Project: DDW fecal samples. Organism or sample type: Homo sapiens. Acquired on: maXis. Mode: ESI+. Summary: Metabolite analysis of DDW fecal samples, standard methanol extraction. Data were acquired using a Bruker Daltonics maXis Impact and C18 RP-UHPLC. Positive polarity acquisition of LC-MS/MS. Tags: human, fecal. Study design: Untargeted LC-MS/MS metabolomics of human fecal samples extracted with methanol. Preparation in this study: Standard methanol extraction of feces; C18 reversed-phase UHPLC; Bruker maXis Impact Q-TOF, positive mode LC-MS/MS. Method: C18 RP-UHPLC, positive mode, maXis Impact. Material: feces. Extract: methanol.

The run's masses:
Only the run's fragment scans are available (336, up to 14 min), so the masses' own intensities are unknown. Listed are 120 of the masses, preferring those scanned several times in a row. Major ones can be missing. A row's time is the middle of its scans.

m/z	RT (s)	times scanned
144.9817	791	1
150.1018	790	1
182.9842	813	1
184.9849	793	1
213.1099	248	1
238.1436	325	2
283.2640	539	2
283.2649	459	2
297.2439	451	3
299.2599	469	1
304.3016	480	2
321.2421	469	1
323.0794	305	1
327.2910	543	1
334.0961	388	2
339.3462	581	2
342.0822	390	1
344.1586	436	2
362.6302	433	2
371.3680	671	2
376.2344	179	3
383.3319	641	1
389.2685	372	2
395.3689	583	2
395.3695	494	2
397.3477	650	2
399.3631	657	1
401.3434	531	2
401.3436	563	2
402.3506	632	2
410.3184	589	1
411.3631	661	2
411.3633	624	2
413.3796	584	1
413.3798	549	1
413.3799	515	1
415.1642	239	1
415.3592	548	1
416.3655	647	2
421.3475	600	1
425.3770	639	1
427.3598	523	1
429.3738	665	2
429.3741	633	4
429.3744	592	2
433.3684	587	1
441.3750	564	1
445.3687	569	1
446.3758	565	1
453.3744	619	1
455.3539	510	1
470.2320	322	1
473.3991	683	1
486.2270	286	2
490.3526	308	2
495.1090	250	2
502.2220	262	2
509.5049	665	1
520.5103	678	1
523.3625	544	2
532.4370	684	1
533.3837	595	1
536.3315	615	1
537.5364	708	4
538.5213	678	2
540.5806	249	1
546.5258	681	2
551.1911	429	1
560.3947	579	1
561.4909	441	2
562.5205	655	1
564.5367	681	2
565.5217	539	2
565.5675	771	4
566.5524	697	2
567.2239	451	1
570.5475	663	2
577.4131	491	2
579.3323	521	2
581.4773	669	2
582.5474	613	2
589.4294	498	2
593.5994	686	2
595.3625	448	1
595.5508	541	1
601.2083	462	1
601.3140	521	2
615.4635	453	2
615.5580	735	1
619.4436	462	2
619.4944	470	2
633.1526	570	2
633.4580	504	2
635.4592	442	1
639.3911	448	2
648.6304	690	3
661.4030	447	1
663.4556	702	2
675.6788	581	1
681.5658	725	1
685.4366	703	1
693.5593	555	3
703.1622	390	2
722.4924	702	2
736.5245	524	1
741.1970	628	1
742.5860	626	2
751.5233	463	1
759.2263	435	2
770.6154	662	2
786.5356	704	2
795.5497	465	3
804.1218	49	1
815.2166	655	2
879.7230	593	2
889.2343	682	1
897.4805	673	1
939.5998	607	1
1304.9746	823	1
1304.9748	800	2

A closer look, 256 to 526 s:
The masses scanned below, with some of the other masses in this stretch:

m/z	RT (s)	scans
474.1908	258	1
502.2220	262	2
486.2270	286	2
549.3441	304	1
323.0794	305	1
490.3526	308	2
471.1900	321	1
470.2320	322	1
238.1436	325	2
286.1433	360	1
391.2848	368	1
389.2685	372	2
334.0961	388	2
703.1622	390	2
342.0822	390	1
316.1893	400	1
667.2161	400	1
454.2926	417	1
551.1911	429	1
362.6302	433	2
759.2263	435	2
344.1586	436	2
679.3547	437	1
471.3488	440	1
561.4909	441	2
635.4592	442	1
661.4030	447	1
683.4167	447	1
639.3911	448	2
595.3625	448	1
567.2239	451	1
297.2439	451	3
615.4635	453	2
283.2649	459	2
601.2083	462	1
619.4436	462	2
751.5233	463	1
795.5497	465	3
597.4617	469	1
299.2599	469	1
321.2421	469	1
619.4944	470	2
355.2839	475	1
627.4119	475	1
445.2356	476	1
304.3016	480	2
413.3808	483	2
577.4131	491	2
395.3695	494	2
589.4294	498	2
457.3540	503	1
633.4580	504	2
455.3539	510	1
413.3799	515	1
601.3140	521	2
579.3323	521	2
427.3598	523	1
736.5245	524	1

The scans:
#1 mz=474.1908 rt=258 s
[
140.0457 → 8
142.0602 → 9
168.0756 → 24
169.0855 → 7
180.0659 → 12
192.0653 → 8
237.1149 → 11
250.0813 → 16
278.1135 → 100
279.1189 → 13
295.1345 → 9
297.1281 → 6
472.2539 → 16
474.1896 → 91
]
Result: Ion C23H29ClN5O4+, likely [M+H]+ of C23H28ClN5O4; structure open.
Assigned peaks: m/z 474.1896 precursor; m/z 295.1345 C19H19O3+; m/z 250.0813 C11H12N3O4+; m/z 168.0756 C7H10N3O2+; m/z 142.0602 C5H8N3O2+; m/z 140.0457 C5H6N3O2+
Ranked candidates for C23H28ClN5O4 [M+H]+: O=c1[nH]n(CCCN2CCN(c3cccc(Cl)c3)CC2)c(=O)n1CCOc1ccccc1O (in silico) 8%; O=c1[nH]n(CCCN2CCN(c3cccc(Cl)c3)CC2)c(=O)n1CCOc1cccc(O)c1 (in silico) 8%; not listed 84%

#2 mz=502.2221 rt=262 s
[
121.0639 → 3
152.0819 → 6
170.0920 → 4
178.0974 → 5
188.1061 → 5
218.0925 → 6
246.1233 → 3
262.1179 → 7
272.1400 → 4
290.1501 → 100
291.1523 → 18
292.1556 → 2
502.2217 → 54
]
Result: Ion formula probably C25H33ClN5O4+.
Assigned peaks: m/z 502.2217 precursor; m/z 262.1179 C13H16N3O3+; m/z 218.0925 C11H12N3O2+; m/z 188.1061 C12H14NO+; m/z 178.0974 C9H12N3O+; m/z 152.0819 C7H10N3O+

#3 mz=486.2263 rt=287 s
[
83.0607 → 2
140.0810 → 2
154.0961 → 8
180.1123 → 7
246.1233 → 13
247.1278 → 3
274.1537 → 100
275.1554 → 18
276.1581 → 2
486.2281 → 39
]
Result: Ion C25H33ClN5O3+, likely [M+H]+ of C25H32ClN5O3; structure open. Class: Diazinanes.
Assigned peaks: m/z 486.2281 precursor; m/z 274.1537 C15H20N3O2+; m/z 246.1233 C13H16N3O2+; m/z 180.1123 C9H14N3O+
Ranked candidates for C25H32ClN5O3 [M+H]+: CCc1nn(CCCN2CCN(c3ccc(O)c(Cl)c3)CC2)c(=O)n1CCOc1ccccc1 44%; Hydroxynefazodone, CC(O)c1nn(CCCN2CCN(c3cccc(Cl)c3)CC2)c(=O)n1CCOc1ccccc1 15%; not listed 41%

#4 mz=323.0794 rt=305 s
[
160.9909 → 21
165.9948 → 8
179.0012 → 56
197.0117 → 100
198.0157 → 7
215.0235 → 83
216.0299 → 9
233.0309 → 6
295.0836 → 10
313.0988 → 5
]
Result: Likely metal adduct ion.

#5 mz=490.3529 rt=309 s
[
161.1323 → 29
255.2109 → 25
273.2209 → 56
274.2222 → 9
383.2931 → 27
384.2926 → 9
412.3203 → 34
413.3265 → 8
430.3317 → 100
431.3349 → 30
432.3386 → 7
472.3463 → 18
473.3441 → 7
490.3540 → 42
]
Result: Ion C29H48NO5+, likely [M+H]+ of C29H47NO5; structure open. Class: Steroids and steroid derivatives.
Assigned peaks: m/z 490.3540 precursor; m/z 430.3317 C27H44NO3+ (loss of C2H4O2); m/z 412.3203 C27H42NO2+ (loss of C2H6O3); m/z 383.2931 C26H39O2+; m/z 273.2209 C19H29O+; m/z 255.2109 C19H27+; m/z 161.1323 C12H17+
Ranked candidates for C29H47NO5 [M+H]+: CC(=O)OC1CC(CO)CNC12OC1CC3C4CCC5CC(O)CCC5(C)C4CCC3(C)C1C2C (in silico) 15%; CC(=O)OC1CCC2(C)C(CCC3C2CCC2(C)C3CC3OC4(NCC(CO)CC4O)C(C)C32)C1 (in silico) 3%; not listed 82%

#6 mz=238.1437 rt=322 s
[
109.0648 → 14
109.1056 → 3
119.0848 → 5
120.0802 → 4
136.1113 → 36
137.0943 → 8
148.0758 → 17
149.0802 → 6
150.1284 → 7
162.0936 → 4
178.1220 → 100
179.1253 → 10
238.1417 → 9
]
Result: Ion C13H20NO3+, likely [M+H]+ of C13H19NO3; structure open.
Assigned peaks: m/z 238.1417 precursor; m/z 178.1220 C11H16NO+ (loss of C2H4O2); m/z 150.1284 C10H16N+ (loss of C3H4O3); m/z 148.0758 C9H10NO+ (loss of C4H10O2); m/z 136.1113 C9H14N+; m/z 120.0802 C8H10N+; m/z 119.0848 C9H11+; m/z 109.0648 C7H9O+

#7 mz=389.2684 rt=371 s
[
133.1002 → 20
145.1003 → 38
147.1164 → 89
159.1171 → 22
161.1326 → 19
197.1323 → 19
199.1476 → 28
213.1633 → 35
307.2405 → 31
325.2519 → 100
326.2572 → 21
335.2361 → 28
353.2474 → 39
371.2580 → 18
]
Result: [M+H]+ of C24H36O4; best candidate, uncertain: 3,12-Diketocholanic acid, CC(CCC(=O)O)C1CCC2C3CCC4CC(=O)CCC4(C)C3CC(=O)C12C. Class: Steroids and steroid derivatives.
Assigned peaks: m/z 371.2580 C24H35O3+ (loss of H2O); m/z 353.2474 C24H33O2+ (loss of 2 H2O); m/z 335.2361 C24H31O+ (loss of 3 H2O); m/z 325.2519 C23H33O+ (loss of CH2O2 + H2O); m/z 307.2405 C23H31+; m/z 213.1633 C16H21+; m/z 199.1476 C15H19+; m/z 197.1323 C15H17+; m/z 161.1326 C12H17+; m/z 159.1171 C12H15+; m/z 147.1164 C11H15+; m/z 145.1003 C11H13+; m/z 133.1002 C10H13+
Ranked candidates for C24H36O4 [M+H]+: 3,12-Diketocholanic acid, CC(CCC(=O)O)C1CCC2C3CCC4CC(=O)CCC4(C)C3CC(=O)C12C 69%; 7,12-Dioxo-5beta-cholan-24-oic acid, CC(CCC(=O)O)C1CCC2C3C(=O)CC4CCCCC4(C)C3CC(=O)C12C 3%; not listed 28%

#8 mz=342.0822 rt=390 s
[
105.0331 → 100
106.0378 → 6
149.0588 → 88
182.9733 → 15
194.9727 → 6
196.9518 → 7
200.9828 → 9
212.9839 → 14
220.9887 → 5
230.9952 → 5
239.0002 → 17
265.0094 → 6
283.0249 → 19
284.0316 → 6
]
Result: Probably not a sample metabolite as such: calcium adduct ion, CaC17H19N2OCl+.

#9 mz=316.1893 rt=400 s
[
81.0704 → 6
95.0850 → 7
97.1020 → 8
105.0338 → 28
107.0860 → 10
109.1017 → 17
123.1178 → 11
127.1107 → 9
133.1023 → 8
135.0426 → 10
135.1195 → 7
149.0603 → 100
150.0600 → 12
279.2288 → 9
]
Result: Ion formula probably C19H26NO3+.
Assigned peaks: m/z 149.0603 C9H9O2+; m/z 133.1023 C10H13+; m/z 127.1107 C8H15O+; m/z 123.1178 C9H15+; m/z 109.1017 C8H13+; m/z 107.0860 C8H11+; m/z 105.0338 C7H5O+; m/z 97.1020 C7H13+; m/z 95.0850 C7H11+; m/z 81.0704 C6H9+
Ranked candidates for C19H22O3 [M+NH4]+: 2-(4-tert-butylphenoxy)ethyl benzoate, CC(C)(C)c1ccc(OCCOC(=O)c2ccccc2)cc1 41%; not listed 59%

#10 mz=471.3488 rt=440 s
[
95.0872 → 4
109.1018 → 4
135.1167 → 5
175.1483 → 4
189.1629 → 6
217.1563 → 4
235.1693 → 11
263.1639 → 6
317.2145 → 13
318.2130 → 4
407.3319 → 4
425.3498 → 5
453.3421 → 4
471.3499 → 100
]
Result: Composition C30H47O4+; not identified further.

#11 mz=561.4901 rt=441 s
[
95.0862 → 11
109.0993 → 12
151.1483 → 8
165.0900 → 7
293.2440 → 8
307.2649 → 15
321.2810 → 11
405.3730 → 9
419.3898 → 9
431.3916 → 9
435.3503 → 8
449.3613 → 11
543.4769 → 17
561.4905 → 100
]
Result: Ion formula probably C36H65O4+.

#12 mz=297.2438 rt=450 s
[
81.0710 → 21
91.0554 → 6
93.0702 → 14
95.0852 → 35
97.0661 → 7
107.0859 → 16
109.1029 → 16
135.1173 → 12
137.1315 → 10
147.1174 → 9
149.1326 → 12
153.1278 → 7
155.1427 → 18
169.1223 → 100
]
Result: Composition C18H33O3+; not identified further.
Assigned peaks: m/z 169.1223 C10H17O2+; m/z 155.1427 C10H19O+; m/z 153.1278 C10H17O+; m/z 149.1326 C11H17+; m/z 147.1174 C11H15+; m/z 137.1315 C10H17+; m/z 135.1173 C10H15+; m/z 107.0859 C8H11+; m/z 95.0852 C7H11+; m/z 93.0702 C7H9+; m/z 91.0554 C7H7+; m/z 81.0710 C6H9+

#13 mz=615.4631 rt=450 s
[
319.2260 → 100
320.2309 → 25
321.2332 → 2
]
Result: Composition C36H64NaO6+; not identified further.

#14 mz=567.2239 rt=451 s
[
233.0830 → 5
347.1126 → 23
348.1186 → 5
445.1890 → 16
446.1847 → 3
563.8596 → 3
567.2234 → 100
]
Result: Ion C29H36NaO10+, likely [M+Na]+ of C29H36O10; structure open. A better scan would help confirm this.
Assigned peaks: m/z 567.2234 precursor; m/z 445.1890 C24H29O8+

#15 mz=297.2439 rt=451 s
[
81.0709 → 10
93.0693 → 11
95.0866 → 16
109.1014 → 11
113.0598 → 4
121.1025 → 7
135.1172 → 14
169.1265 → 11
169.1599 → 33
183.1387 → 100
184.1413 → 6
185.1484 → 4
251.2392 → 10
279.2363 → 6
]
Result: Composition C18H33O3+; not identified further.
Assigned peaks: m/z 183.1387 C11H19O2+; m/z 169.1599 C11H21O+; m/z 135.1172 C10H15+; m/z 113.0598 C6H9O2+; m/z 109.1014 C8H13+; m/z 95.0866 C7H11+; m/z 93.0693 C7H9+; m/z 81.0709 C6H9+

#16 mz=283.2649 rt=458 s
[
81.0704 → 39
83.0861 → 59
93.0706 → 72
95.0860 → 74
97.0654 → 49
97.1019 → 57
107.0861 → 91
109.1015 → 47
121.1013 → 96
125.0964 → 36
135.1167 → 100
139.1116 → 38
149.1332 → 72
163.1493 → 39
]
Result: Composition C18H35O2+; not identified further. Class: Fatty Acyls.
Assigned peaks: m/z 149.1332 C11H17+; m/z 139.1116 C9H15O+; m/z 135.1167 C10H15+; m/z 125.0964 C8H13O+; m/z 121.1013 C9H13+; m/z 109.1015 C8H13+; m/z 107.0861 C8H11+; m/z 97.1019 C7H13+; m/z 97.0654 C6H9O+; m/z 95.0860 C7H11+; m/z 93.0706 C7H9+; m/z 83.0861 C6H11+; m/z 81.0704 C6H9+

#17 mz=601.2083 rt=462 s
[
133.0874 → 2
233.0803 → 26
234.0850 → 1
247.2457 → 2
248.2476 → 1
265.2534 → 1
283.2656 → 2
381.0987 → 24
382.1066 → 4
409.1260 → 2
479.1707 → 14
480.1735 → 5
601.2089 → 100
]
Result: Ion formula probably C32H34NaO10+. Another ion of the same compound would help confirm this.
Assigned peaks: m/z 601.2089 precursor; m/z 382.1066 C21H18O7+•; m/z 381.0987 C21H17O7+; m/z 233.0803 C13H13O4+

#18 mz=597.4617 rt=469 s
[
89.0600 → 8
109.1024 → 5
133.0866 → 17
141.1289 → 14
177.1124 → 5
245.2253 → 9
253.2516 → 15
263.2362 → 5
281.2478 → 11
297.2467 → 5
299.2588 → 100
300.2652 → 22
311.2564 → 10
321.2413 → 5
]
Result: Low-mass fragments fit 133.0866 C6H13O3+, 89.0600 C4H9O2+. Commonly read as 133.0866 (polyethylene glycol unit), though other structures fit. Candidate ion formulas, none certain: C31H65O10+, score 0.12; C30H66N2O7P+, score 0.09. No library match.

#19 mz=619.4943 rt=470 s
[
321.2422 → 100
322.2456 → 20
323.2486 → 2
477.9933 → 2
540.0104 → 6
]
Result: Ion formula probably C36H68NaO6+.

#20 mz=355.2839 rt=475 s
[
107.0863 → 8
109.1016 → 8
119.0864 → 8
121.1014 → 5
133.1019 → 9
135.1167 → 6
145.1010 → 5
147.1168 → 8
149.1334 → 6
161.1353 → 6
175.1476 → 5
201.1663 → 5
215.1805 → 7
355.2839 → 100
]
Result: Ion formula probably C21H39O4+.
Assigned peaks: m/z 355.2839 precursor; m/z 175.1476 C13H19+; m/z 149.1334 C11H17+; m/z 147.1168 C11H15+; m/z 145.1010 C11H13+; m/z 135.1167 C10H15+; m/z 133.1019 C10H13+; m/z 121.1014 C9H13+; m/z 119.0864 C9H11+; m/z 109.1016 C8H13+; m/z 107.0863 C8H11+

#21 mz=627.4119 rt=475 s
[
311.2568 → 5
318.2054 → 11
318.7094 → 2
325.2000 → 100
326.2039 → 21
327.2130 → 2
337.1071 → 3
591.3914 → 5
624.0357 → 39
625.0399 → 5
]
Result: Ion formula probably C32H60NaO10+. A better scan would help confirm this.

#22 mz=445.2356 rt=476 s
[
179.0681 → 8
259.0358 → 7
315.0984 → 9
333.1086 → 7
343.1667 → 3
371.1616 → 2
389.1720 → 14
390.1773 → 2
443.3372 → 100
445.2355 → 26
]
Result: Ion formula probably C20H39NaO7P+. Some main peaks are unassigned, so the spectrum may be mixed.

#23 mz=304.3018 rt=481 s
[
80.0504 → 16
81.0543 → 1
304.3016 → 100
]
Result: [M]+ of C21H38N: Cetylpyridinium, CCCCCCCCCCCCCCCC[n+]1ccccc1, or an isomer much like it.
Assigned peaks: m/z 304.3016 precursor; m/z 80.0504 C5H6N+

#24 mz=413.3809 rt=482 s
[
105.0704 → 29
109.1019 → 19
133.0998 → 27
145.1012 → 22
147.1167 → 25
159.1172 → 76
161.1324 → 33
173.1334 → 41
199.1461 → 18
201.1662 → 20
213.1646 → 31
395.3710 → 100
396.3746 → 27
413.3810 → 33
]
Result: Composition C29H49O+; not identified further.
Assigned peaks: m/z 413.3810 precursor; m/z 213.1646 C16H21+; m/z 173.1334 C13H17+; m/z 161.1324 C12H17+; m/z 159.1172 C12H15+; m/z 147.1167 C11H15+; m/z 145.1012 C11H13+; m/z 109.1019 C8H13+; m/z 105.0704 C8H9+

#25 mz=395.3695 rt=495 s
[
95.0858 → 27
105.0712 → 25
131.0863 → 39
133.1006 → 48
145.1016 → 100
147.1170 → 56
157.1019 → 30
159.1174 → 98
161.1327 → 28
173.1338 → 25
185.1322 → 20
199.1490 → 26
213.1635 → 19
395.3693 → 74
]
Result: Ion formula probably C29H47+. Class: Steroids and steroid derivatives.
Assigned peaks: m/z 395.3693 precursor; m/z 213.1635 C16H21+; m/z 199.1490 C15H19+; m/z 185.1322 C14H17+; m/z 161.1327 C12H17+; m/z 159.1174 C12H15+; m/z 157.1019 C12H13+; m/z 147.1170 C11H15+; m/z 145.1016 C11H13+; m/z 133.1006 C10H13+; m/z 131.0863 C10H11+; m/z 95.0858 C7H11+
Ranked candidates: Ikshusterol, CCC(CCC(C)C1CCC2C3C(O)C=C4CC(O)CCC4(C)C3CCC12C)C(C)C as [M+H-2H2O]+ 19%; Stigmast-4-ene-3,6-diol, CCC(CCC(C)C1CCC2C3CC(O)C4=CC(O)CCC4(C)C3CCC12C)C(C)C as [M+H-2H2O]+ 4%; CCC(CCC(C)C1CCC2C3C=CC4=CC=CCC4(C)C3CCC12C)C(C)C as [M+H]+ 4%; not listed 73%

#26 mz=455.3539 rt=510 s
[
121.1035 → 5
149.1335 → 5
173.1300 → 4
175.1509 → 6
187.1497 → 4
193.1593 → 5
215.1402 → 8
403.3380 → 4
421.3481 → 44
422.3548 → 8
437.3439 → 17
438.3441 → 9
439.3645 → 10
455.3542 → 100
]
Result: Ion C30H47O3+, likely [M+H]+ of C30H46O3; structure open.

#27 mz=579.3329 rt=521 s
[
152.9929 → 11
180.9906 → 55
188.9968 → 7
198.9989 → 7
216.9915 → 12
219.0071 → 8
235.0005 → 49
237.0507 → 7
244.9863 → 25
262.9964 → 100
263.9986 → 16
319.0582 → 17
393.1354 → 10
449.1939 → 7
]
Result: Ion formula probably C28H52O10P+.

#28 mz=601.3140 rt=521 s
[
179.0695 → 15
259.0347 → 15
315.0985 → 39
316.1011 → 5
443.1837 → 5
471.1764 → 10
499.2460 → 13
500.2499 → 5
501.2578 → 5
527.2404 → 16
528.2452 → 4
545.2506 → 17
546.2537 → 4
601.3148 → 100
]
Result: Ion C28H51NaO10P+, likely [M+Na]+ of C28H51O10P; structure open.
Assigned peaks: m/z 601.3148 precursor; m/z 545.2506 C24H43NaO10P+ (loss of C4H8); m/z 527.2404 C24H41NaO9P+ (loss of C4H10O); m/z 471.1764 C20H33NaO9P+; m/z 443.1837 C19H33NaO8P+; m/z 259.0347 C8H13NaO6P+; m/z 179.0695 C10H11O3+

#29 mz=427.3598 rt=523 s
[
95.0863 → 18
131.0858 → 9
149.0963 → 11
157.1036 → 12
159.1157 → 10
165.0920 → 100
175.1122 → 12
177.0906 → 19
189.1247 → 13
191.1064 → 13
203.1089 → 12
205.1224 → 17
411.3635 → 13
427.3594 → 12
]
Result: Ion formula probably C29H47O2+.
Assigned peaks: m/z 427.3594 precursor; m/z 205.1224 C13H17O2+; m/z 191.1064 C12H15O2+; m/z 177.0906 C11H13O2+; m/z 175.1122 C12H15O+; m/z 165.0920 C10H13O2+; m/z 149.0963 C10H13O+; m/z 131.0858 C10H11+; m/z 95.0863 C7H11+

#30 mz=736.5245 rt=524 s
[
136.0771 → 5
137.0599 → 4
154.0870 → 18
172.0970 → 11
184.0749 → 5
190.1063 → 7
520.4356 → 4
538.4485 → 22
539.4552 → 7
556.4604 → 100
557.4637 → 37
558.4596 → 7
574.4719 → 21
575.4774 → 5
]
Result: Ion C38H74NO12+, likely [M+H]+ of C38H73NO12; structure open.
Assigned peaks: m/z 574.4719 C32H64NO7+; m/z 556.4604 C32H62NO6+; m/z 538.4485 C32H60NO5+; m/z 190.1063 C8H16NO4+; m/z 184.0749 C12H10NO+; m/z 172.0970 C8H14NO3+; m/z 154.0870 C8H12NO2+
Ranked candidates for C38H73NO12 [M+H]+: CCCCCCCCCCCCCCCCCCCCCCC(O)C(=O)NC(COC1OC(CO)C(O)C(O)C1O)C(O)C(O)CCCC(=O)O (in silico) 13%; not listed 87%

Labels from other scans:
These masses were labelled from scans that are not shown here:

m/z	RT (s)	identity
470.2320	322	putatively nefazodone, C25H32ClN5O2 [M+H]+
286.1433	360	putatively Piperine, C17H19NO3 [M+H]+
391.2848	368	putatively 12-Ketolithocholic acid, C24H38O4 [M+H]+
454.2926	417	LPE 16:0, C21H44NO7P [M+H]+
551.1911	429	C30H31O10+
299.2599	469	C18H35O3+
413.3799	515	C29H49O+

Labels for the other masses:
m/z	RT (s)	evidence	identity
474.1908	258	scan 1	probably C23H28ClN5O4 [M+H]+
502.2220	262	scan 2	tentatively C25H33ClN5O4+
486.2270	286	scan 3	probably C25H32ClN5O3 [M+H]+
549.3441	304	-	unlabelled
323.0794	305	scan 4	probably a metal adduct ion
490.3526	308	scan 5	probably C29H47NO5 [M+H]+
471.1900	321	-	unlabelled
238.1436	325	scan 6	probably C13H19NO3 [M+H]+
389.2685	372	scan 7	tentatively 3,12-Diketocholanic acid, C24H36O4 [M+H]+
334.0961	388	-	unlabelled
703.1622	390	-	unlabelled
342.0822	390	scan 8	probably a calcium adduct ion
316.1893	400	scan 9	tentatively C19H26NO3+
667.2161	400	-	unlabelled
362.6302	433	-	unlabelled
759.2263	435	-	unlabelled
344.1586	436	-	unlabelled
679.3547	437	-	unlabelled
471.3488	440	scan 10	probably C30H47O4+
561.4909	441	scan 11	tentatively C36H65O4+
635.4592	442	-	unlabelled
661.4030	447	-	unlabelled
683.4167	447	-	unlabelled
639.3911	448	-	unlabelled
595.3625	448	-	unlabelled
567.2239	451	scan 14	probably C29H36O10 [M+Na]+
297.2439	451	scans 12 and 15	C18H33O3+
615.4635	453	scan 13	C36H64NaO6+
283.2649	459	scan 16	C18H35O2+
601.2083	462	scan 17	tentatively C32H34NaO10+
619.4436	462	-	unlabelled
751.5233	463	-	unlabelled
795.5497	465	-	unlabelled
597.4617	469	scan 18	unlabelled
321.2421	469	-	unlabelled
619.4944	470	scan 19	tentatively C36H68NaO6+
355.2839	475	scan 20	tentatively C21H39O4+
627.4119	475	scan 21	tentatively C32H60NaO10+
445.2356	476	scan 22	tentatively C20H39NaO7P+ (the spectrum may be mixed)
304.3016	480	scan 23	Cetylpyridinium or an isomer, C21H38N [M]+, usually a lab contaminant
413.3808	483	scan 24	C29H49O+
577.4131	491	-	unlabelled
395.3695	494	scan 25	tentatively C29H47+
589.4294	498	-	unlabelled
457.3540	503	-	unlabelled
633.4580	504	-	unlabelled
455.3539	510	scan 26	probably C30H46O3 [M+H]+
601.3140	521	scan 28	probably C28H51O10P [M+Na]+
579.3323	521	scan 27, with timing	probably [M+H]+ of the molecule that gives 601.3140 (C28H51O10P)
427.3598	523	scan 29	tentatively C29H47O2+
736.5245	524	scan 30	probably C38H73NO12 [M+H]+

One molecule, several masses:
- At 521 s, 2 masses probably come from one molecule, C28H51O10P: 601.3140 [M+Na]+ and 579.3323 [M+H]+.